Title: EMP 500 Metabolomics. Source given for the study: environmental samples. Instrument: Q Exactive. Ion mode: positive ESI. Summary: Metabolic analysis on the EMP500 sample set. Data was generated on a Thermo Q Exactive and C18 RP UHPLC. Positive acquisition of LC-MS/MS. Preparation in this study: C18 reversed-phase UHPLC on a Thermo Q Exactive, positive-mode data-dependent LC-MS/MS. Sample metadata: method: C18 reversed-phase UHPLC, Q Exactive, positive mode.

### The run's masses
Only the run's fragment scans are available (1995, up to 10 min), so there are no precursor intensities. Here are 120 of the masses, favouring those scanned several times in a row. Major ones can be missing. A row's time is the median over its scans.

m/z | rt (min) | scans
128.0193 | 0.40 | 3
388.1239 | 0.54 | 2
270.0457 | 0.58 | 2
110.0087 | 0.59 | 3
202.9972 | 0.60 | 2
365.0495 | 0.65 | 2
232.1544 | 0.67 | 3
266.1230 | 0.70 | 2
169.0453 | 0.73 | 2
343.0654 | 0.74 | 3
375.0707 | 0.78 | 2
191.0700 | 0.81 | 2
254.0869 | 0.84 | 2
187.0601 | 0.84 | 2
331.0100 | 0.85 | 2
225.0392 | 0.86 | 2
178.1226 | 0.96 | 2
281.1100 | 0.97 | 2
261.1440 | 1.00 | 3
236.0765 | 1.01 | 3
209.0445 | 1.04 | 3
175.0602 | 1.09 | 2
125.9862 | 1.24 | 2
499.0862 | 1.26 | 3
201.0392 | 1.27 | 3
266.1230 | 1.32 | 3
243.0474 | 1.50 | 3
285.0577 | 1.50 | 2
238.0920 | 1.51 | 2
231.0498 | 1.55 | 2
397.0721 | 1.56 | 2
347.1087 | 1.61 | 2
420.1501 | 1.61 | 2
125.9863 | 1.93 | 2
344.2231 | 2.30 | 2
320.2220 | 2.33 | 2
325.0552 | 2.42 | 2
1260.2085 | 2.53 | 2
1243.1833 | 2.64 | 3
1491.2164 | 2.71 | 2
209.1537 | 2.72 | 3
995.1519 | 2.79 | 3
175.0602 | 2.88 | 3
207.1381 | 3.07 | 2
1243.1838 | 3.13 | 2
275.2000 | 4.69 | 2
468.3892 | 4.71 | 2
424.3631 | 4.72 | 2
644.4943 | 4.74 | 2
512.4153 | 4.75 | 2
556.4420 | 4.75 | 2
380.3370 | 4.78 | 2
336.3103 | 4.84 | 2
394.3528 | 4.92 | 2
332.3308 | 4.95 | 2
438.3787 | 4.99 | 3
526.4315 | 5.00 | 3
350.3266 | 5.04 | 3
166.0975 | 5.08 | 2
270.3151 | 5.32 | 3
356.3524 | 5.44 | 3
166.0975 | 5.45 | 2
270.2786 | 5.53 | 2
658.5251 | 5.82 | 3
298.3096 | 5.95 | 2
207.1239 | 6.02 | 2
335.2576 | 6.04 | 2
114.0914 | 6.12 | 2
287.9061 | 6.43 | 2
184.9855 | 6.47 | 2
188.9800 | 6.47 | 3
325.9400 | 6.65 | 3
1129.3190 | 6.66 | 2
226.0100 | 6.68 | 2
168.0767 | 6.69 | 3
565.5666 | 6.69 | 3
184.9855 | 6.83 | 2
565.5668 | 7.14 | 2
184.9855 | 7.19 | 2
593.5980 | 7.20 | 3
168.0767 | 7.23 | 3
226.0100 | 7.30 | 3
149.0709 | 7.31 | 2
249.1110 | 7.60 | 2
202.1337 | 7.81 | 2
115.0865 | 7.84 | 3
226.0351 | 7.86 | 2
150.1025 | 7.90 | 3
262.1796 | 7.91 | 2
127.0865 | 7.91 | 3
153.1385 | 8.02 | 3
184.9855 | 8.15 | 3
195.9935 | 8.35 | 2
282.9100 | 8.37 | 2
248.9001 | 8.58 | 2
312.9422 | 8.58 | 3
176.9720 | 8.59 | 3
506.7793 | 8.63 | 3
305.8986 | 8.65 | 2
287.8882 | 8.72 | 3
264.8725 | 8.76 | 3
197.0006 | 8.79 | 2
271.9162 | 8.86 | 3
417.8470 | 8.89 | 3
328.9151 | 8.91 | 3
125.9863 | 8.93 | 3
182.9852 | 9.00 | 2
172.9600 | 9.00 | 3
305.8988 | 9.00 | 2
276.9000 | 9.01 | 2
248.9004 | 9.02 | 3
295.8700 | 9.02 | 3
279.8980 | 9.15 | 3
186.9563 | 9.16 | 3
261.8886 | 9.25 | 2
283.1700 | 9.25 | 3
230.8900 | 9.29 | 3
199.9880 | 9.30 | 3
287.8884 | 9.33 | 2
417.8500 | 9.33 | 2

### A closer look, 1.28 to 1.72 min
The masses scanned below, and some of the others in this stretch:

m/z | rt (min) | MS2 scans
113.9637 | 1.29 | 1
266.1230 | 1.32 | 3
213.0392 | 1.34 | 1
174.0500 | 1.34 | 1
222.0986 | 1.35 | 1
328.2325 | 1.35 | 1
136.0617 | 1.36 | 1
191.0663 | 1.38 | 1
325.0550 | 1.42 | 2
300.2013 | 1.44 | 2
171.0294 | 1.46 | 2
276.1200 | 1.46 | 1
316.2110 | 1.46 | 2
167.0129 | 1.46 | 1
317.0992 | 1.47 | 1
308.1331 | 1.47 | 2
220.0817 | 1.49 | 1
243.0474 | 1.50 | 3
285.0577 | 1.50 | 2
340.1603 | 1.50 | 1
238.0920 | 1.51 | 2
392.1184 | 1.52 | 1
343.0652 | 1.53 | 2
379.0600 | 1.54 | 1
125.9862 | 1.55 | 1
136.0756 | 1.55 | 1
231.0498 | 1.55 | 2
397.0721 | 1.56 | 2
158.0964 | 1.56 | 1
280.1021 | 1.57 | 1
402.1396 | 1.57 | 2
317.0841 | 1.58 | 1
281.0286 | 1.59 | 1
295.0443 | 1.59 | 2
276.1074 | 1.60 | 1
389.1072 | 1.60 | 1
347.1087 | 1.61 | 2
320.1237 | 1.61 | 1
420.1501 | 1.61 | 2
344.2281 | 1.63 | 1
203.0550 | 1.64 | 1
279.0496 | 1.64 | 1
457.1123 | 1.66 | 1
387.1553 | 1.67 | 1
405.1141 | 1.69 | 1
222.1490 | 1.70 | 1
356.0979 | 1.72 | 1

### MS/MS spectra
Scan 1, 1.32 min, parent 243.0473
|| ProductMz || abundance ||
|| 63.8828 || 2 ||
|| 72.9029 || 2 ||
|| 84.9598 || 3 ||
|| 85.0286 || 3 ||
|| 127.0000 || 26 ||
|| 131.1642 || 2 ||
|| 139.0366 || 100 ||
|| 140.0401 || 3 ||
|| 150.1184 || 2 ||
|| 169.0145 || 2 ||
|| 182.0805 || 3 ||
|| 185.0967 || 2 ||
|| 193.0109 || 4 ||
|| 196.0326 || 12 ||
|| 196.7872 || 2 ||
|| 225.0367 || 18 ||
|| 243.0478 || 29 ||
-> Fragment formulas: 139.0366 C5H8NaO3+, 127.0000 C3H4NaO4+. C8H12NaO7+; most likely C8H12O7 as [M+Na]+. No structure assigned.

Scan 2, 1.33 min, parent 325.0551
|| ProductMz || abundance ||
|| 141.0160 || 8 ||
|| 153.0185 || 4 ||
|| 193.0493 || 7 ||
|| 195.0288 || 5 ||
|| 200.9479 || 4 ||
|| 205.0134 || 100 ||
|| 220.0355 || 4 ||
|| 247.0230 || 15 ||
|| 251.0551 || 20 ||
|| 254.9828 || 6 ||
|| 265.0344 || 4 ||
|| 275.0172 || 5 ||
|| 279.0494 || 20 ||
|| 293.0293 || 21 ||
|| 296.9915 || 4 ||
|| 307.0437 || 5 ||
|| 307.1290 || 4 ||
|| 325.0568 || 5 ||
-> Assigned product ions: 293.0293 C13H9O8+, 279.0494 C13H11O7+, 251.0551 C12H11O6+. The ion is C14H13O9+.

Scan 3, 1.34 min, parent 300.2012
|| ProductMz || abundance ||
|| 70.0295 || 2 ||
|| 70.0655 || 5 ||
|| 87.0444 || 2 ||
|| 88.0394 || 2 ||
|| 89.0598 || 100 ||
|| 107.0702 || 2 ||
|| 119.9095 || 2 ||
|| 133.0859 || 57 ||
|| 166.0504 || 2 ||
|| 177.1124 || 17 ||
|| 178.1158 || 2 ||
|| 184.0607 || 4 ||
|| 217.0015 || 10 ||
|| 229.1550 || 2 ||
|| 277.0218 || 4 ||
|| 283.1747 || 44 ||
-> Assigned product ions: 283.1747 C12H27O7+, 133.0859 C6H13O3+, 89.0598 C4H9O2+. Hexaethylene glycol, OCCOCCOCCOCCOCCOCCO; C12H26O7, [M+NH4]+. No standard was run. Likely class: Organooxygen compounds.
Possible structures for C12H26O7 [M+NH4]+ (probability): Hexaethylene glycol, OCCOCCOCCOCCOCCOCCO, p=0.93; not listed, p=0.07

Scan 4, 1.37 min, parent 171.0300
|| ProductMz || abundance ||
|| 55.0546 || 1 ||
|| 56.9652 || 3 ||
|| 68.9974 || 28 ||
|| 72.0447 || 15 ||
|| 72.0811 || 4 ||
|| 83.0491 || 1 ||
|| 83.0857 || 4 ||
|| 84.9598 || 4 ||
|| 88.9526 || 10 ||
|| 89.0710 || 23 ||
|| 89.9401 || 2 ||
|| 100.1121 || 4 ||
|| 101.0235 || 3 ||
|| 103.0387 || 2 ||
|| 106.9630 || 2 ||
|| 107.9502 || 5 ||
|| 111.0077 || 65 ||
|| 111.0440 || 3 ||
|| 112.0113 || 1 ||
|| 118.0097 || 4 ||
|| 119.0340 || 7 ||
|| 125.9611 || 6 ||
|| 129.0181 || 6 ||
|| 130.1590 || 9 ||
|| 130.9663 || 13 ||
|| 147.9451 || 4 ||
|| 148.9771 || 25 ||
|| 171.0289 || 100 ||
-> Assigned product ions: 129.0181 C5H5O4+, 111.0077 C5H3O3+, 101.0235 C4H5O3+, 68.9974 C3HO2+. C7H7O5+; most likely C7H6O5 as [M+H]+. No structure assigned.

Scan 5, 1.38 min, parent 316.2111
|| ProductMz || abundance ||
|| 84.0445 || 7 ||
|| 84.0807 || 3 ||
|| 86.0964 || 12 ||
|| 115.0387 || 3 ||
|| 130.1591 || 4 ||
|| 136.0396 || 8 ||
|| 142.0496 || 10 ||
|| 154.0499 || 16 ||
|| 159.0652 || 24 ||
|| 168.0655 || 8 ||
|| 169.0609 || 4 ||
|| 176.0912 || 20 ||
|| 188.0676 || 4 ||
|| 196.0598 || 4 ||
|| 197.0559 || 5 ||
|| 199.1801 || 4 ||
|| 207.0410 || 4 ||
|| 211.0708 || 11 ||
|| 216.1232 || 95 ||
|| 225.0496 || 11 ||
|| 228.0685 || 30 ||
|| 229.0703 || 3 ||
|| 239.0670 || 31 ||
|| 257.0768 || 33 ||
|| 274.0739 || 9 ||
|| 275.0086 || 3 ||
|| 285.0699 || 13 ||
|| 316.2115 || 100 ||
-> Fragments: 216.1232 C10H18NO4+, 159.0652 C7H11O4+. Ion formula probably C16H30NO5+.
Possible structures for C16H29NO5 [M+H]+ (probability): COC(=O)CCC(=O)OCCN1C(C)(C)CC(O)CC1(C)C, p=0.16; C=C(CC(=O)OC)OOCCN1C(C)(C)CC(O)CC1(C)C, p=0.11; COC(=O)CCC(=O)OCCN1C(C)(C)CCC(O)C1(C)C, p=0.04; not listed, p=0.69

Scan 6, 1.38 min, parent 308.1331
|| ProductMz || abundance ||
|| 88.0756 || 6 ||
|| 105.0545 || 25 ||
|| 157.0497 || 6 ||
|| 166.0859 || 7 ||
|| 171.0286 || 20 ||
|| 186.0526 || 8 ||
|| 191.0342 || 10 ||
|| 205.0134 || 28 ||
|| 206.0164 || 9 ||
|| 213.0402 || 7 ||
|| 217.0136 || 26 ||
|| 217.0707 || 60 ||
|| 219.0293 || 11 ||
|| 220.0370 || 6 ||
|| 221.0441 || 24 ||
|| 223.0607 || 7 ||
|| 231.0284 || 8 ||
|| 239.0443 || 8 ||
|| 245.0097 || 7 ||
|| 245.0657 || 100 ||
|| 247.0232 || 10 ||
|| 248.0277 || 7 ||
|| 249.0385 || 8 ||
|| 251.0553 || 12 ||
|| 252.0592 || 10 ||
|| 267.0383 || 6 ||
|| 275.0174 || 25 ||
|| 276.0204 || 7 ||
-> Ion formula probably C12H22NO8+.

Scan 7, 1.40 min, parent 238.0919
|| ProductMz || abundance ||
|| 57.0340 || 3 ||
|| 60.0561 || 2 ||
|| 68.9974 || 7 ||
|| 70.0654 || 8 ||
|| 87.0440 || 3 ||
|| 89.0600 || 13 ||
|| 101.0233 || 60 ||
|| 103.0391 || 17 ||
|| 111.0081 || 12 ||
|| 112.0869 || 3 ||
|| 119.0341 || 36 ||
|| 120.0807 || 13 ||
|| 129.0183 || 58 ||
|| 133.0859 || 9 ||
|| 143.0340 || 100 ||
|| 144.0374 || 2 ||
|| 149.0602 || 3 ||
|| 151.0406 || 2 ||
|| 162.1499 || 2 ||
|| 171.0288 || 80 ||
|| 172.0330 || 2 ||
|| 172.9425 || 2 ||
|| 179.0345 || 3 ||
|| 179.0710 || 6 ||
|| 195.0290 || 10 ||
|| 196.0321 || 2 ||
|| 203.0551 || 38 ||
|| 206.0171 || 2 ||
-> Appears at about the same time as scan 1, and the two masses fit one molecule, C8H12O7, as [M+Na]+ there and [M+NH4]+ here. The ion is then C8H16NO7+.
Possible structures for C8H12O7 [M+NH4]+ (probability): COC(=O)CC(O)(C(=O)OC)C(=O)OC (in silico), p=0.09; dimethyl citrate, COC(=O)CC(O)(CC(=O)O)C(=O)OC, p=0.09; Citronensauredimethylester, COC(=O)CC(O)(CC(=O)OC)C(=O)O, p=0.03; not listed, p=0.79

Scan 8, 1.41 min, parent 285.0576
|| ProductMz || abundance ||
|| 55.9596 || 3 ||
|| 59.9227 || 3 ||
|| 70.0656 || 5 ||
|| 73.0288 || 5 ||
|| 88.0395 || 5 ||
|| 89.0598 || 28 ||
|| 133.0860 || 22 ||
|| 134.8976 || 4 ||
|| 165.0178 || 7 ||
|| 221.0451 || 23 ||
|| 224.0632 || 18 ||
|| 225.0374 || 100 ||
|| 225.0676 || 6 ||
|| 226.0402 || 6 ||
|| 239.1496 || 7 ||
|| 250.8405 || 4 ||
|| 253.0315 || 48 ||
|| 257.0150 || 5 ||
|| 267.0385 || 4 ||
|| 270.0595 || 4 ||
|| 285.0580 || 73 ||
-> Ion formula probably C10H14NaO8+. Another ion of the same compound would help confirm this.

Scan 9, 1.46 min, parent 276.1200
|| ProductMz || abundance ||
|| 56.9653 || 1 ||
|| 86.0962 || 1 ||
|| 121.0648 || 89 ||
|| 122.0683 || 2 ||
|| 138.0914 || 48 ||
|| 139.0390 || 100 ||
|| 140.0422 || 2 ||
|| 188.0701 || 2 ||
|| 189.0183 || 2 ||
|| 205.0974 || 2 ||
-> Ion formula probably C13H19NNaO4+. Another ion of the same compound would help confirm this.

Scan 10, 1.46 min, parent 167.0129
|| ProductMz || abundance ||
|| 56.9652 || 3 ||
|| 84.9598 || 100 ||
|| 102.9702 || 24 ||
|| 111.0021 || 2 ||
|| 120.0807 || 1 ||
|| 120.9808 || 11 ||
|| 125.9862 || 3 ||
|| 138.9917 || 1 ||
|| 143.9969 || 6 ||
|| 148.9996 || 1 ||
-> Reads as inorganic or metal-containing ion.

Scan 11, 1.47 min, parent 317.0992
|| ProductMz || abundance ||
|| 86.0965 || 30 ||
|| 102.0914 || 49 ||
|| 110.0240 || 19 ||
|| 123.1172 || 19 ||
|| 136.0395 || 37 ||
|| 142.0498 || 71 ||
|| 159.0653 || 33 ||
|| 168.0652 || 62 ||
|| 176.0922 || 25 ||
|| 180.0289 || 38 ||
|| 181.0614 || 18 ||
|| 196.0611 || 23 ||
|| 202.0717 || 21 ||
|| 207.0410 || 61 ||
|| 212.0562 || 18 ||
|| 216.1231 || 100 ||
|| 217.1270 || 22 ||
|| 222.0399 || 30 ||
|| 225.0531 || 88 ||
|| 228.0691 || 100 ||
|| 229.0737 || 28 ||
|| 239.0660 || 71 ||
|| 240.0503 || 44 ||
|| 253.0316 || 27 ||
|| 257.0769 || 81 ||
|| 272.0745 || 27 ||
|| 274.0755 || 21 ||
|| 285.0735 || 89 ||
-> Losses from the precursor: CH4O to 285.0735. Low-mass fragments fit 142.0498 C6H8NO3+, 123.1172 C9H15+, 110.0240 C5H4NO2+, 86.0965 C5H12N+. Possible markers: 86.0965 (leucine or isoleucine immonium).

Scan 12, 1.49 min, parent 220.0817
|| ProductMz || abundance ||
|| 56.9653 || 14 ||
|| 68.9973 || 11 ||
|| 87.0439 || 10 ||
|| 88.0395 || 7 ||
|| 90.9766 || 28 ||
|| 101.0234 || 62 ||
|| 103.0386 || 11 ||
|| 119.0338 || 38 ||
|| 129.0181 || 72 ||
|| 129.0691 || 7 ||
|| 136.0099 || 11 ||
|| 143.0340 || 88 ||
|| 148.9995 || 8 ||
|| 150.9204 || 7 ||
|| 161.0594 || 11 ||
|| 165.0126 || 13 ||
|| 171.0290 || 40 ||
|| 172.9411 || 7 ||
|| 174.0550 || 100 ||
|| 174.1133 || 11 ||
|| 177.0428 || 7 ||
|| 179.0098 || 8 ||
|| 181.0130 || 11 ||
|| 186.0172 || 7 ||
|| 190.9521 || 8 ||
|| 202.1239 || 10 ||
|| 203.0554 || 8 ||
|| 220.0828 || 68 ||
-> Peaks explained: 171.0290 C7H7O5+, 143.0340 C6H7O4+, 129.0181 C5H5O4+, 101.0234 C4H5O3+. Ion formula probably C8H14NO6+.

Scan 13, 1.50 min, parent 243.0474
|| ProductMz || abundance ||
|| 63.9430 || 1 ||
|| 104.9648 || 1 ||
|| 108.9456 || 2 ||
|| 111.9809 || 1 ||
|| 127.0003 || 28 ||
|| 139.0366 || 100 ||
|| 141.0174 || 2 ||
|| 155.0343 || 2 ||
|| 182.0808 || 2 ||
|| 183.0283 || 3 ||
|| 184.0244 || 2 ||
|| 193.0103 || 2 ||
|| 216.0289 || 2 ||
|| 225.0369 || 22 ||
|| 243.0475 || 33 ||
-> Assigned product ions: 225.0369 C8H10NaO6+, 139.0366 C5H8NaO3+, 127.0003 C3H4NaO4+. C8H12NaO7+; most likely C8H12O7 as [M+Na]+. No structure assigned.

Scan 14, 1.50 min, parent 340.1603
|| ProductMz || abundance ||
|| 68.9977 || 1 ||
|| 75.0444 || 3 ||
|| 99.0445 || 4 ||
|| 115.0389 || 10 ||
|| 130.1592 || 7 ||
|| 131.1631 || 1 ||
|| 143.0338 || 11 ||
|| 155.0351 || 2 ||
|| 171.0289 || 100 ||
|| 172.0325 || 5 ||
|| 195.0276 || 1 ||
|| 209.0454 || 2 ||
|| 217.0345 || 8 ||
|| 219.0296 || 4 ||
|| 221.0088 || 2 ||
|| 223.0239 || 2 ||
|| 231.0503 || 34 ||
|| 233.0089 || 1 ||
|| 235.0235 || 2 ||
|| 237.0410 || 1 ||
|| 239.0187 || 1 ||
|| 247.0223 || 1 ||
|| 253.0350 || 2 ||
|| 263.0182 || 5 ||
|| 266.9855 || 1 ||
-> Low-mass fragments fit 130.1592 C8H20N+, 115.0389 C5H7O3+.

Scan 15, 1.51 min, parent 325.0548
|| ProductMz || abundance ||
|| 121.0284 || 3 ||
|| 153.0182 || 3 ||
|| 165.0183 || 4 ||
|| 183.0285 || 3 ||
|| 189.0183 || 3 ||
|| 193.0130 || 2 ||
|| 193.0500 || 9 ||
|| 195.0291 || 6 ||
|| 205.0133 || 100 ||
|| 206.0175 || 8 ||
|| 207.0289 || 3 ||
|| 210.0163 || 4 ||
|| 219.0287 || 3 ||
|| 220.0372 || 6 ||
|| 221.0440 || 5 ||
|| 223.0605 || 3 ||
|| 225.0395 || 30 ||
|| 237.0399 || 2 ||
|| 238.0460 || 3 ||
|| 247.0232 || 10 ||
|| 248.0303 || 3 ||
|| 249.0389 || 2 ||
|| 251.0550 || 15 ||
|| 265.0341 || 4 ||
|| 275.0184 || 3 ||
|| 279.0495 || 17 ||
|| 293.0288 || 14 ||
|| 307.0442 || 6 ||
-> Assigned product ions: 293.0288 C13H9O8+, 279.0495 C13H11O7+, 251.0550 C12H11O6+, 225.0395 C10H9O6+. The ion is C14H13O9+.

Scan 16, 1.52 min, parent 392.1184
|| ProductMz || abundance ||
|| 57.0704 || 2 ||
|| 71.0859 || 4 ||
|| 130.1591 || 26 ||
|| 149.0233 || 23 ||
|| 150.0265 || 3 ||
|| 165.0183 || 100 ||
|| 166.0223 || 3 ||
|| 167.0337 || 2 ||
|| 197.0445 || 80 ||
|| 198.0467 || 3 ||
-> Ranked ion formulas (unconfirmed): C12H24N3NaO8P+, score 0.34. Low-mass fragments fit 130.1591 C8H20N+.

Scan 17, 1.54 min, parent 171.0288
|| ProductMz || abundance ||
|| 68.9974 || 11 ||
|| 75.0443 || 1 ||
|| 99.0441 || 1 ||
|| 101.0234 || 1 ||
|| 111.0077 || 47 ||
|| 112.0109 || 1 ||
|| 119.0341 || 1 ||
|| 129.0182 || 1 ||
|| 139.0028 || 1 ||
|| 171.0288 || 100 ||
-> The ion is C7H7O5+.

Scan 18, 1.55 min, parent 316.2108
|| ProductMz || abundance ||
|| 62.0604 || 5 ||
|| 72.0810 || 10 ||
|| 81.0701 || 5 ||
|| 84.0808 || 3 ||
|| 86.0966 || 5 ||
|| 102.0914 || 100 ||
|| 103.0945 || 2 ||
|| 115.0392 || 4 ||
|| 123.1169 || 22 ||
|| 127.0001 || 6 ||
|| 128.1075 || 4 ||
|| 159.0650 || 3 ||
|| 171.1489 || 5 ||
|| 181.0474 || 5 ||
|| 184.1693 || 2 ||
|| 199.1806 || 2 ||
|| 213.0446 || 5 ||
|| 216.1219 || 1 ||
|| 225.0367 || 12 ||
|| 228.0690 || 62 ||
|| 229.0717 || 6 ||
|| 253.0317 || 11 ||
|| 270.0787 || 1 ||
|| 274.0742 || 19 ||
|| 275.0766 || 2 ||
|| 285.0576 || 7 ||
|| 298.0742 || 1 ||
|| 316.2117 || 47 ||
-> [M+H]+ of C16H29NO5; a weak lead is COC(=O)CCC(=O)OCCN1C(C)(C)CC(O)CC1(C)C or something close to it. This scan alone may not settle the call.
Possible structures for C16H29NO5 [M+H]+ (probability): COC(=O)CCC(=O)OCCN1C(C)(C)CC(O)CC1(C)C, p=0.26; C=C(CC(=O)OC)OOCCN1C(C)(C)CC(O)CC1(C)C, p=0.05; COC(=O)CCC(=O)OCCN1C(C)(C)CCC(O)C1(C)C, p=0.04; COC(=O)CCC(=O)OC1CC(C)(C)N(CCO)C(C)(C)C1 (in silico), p=0.03; not listed, p=0.62

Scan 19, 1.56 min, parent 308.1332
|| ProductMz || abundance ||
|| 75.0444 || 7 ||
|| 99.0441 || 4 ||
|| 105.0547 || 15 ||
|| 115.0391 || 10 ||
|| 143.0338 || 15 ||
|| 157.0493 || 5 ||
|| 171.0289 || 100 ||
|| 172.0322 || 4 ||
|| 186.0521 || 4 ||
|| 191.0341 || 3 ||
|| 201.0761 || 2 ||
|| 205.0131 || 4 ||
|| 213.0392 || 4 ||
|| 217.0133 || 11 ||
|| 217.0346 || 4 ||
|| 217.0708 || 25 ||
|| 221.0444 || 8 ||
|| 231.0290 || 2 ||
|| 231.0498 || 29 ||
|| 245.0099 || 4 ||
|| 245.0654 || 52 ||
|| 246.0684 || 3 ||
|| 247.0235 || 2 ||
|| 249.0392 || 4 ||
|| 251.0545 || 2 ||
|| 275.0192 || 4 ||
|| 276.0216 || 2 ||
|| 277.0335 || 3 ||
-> Assigned product ions: 245.0654 C10H13O7+, 231.0498 C9H11O7+, 217.0708 C9H13O6+, 105.0547 C4H9O3+. C12H22NO8+; most likely C12H18O8 as [M+NH4]+. No structure assigned.

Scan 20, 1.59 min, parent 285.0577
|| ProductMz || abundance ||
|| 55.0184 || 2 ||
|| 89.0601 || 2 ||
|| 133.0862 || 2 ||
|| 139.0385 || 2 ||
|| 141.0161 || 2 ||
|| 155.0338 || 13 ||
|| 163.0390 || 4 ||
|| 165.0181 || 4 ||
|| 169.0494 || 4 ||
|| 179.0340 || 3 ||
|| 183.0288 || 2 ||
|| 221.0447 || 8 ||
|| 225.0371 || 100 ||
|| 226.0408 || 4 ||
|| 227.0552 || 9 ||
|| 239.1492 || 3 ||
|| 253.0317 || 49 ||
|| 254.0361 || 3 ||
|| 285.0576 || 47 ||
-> C10H14NaO8+; most likely C10H14O8 as [M+Na]+. No structure assigned.

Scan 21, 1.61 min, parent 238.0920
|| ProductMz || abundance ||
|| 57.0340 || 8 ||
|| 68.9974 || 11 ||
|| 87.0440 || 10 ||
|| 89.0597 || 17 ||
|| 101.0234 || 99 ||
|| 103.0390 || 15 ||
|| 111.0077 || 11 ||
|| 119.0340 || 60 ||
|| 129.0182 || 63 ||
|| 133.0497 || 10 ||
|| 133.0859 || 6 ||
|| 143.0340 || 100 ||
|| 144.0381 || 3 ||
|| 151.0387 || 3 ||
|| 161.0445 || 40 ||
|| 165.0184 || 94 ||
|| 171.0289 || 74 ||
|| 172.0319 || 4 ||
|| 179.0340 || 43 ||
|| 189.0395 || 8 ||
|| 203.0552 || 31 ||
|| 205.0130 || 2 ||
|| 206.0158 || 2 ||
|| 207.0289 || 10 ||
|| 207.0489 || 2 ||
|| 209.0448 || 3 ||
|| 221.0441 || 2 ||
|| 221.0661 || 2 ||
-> This mass peaks at the same time as that of scan 1, and together they fit one molecule, C8H12O7, as [M+Na]+ there and [M+NH4]+ here. That would make the ion C8H16NO7+.
Possible structures for C8H12O7 [M+NH4]+ (probability): COC(=O)CC(O)(C(=O)OC)C(=O)OC (in silico), p=0.09; dimethyl citrate, COC(=O)CC(O)(CC(=O)O)C(=O)OC, p=0.09; Citronensauredimethylester, COC(=O)CC(O)(CC(=O)OC)C(=O)O, p=0.03; not listed, p=0.79

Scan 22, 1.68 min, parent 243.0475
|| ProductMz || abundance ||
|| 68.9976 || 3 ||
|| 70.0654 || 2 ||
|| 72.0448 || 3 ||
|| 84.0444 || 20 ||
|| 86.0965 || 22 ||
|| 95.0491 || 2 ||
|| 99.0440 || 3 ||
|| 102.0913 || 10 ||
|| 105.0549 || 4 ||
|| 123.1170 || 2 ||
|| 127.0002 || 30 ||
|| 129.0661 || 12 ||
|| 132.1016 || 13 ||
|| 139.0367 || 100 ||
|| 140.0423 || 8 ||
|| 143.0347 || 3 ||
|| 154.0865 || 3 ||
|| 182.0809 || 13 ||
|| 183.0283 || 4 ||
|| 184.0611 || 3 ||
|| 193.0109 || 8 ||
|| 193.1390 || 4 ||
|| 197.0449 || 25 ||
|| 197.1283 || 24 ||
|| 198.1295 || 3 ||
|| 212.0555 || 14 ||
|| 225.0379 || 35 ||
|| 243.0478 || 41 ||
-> Losses from the precursor: H2O to 225.0379. Low-mass fragments fit 84.0444 C4H6NO+. Possible markers: 84.0444 (glutamate or glutamine fragment).

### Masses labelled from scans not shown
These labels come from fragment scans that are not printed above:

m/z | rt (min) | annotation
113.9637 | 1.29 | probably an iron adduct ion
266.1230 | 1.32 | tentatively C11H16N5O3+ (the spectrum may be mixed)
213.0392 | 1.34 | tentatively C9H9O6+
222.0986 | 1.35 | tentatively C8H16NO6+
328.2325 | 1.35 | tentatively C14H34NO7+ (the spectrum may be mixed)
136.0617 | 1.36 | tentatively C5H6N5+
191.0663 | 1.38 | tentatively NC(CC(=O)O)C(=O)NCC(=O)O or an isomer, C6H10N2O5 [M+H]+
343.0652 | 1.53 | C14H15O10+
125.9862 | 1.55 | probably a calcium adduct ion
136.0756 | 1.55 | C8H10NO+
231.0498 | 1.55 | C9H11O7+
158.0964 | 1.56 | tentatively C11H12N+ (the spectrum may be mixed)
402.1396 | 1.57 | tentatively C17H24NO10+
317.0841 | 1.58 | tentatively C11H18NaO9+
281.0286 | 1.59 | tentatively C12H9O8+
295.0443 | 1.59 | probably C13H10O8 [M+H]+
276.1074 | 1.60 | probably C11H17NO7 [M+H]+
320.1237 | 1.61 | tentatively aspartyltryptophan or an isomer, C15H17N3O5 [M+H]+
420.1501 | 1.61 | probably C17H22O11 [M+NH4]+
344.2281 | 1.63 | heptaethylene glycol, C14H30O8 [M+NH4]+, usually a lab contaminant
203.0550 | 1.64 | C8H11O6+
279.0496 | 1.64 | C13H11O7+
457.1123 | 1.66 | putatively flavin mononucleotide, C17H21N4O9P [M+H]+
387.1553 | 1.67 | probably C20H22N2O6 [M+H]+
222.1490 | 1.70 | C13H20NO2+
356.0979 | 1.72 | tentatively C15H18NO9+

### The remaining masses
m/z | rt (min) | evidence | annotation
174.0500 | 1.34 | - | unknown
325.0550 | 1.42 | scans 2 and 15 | C14H13O9+
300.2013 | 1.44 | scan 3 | Hexaethylene glycol, C12H26O7 [M+NH4]+, usually a lab contaminant
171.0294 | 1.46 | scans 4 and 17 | probably C7H6O5 [M+H]+
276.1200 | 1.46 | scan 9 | tentatively C13H19NNaO4+
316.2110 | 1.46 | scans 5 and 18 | tentatively COC(=O)CCC(=O)OCCN1C(C)(C)CC(O)CC1(C)C or an isomer, C16H29NO5 [M+H]+, usually a lab contaminant
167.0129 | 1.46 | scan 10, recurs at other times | probably an inorganic or metal-containing ion (perhaps background, or a peak's tail)
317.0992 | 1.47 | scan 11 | unknown
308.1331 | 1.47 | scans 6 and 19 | probably C12H18O8 [M+NH4]+
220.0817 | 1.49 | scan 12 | tentatively C8H14NO6+
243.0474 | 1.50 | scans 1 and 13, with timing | probably [M+Na]+ of the molecule that gives 238.0920 (C8H12O7)
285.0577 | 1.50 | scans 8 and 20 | probably C10H14O8 [M+Na]+
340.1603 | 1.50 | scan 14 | unknown
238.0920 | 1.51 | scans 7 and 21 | probably C8H12O7 [M+NH4]+
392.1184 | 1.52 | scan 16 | unknown
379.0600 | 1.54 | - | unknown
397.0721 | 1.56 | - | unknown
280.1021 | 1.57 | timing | probably [M+NH4]+ of the molecule that gives 285.0577 (C10H14O8)
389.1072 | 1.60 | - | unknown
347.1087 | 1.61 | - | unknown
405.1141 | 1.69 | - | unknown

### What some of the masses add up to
- At 1.50 min, 2 masses probably come from one molecule, C10H14O8: 285.0577 [M+Na]+ and 280.1021 [M+NH4]+.
- At 1.51 min, 2 masses probably come from one molecule, C8H12O7: 238.0920 [M+NH4]+ and 243.0474 [M+Na]+.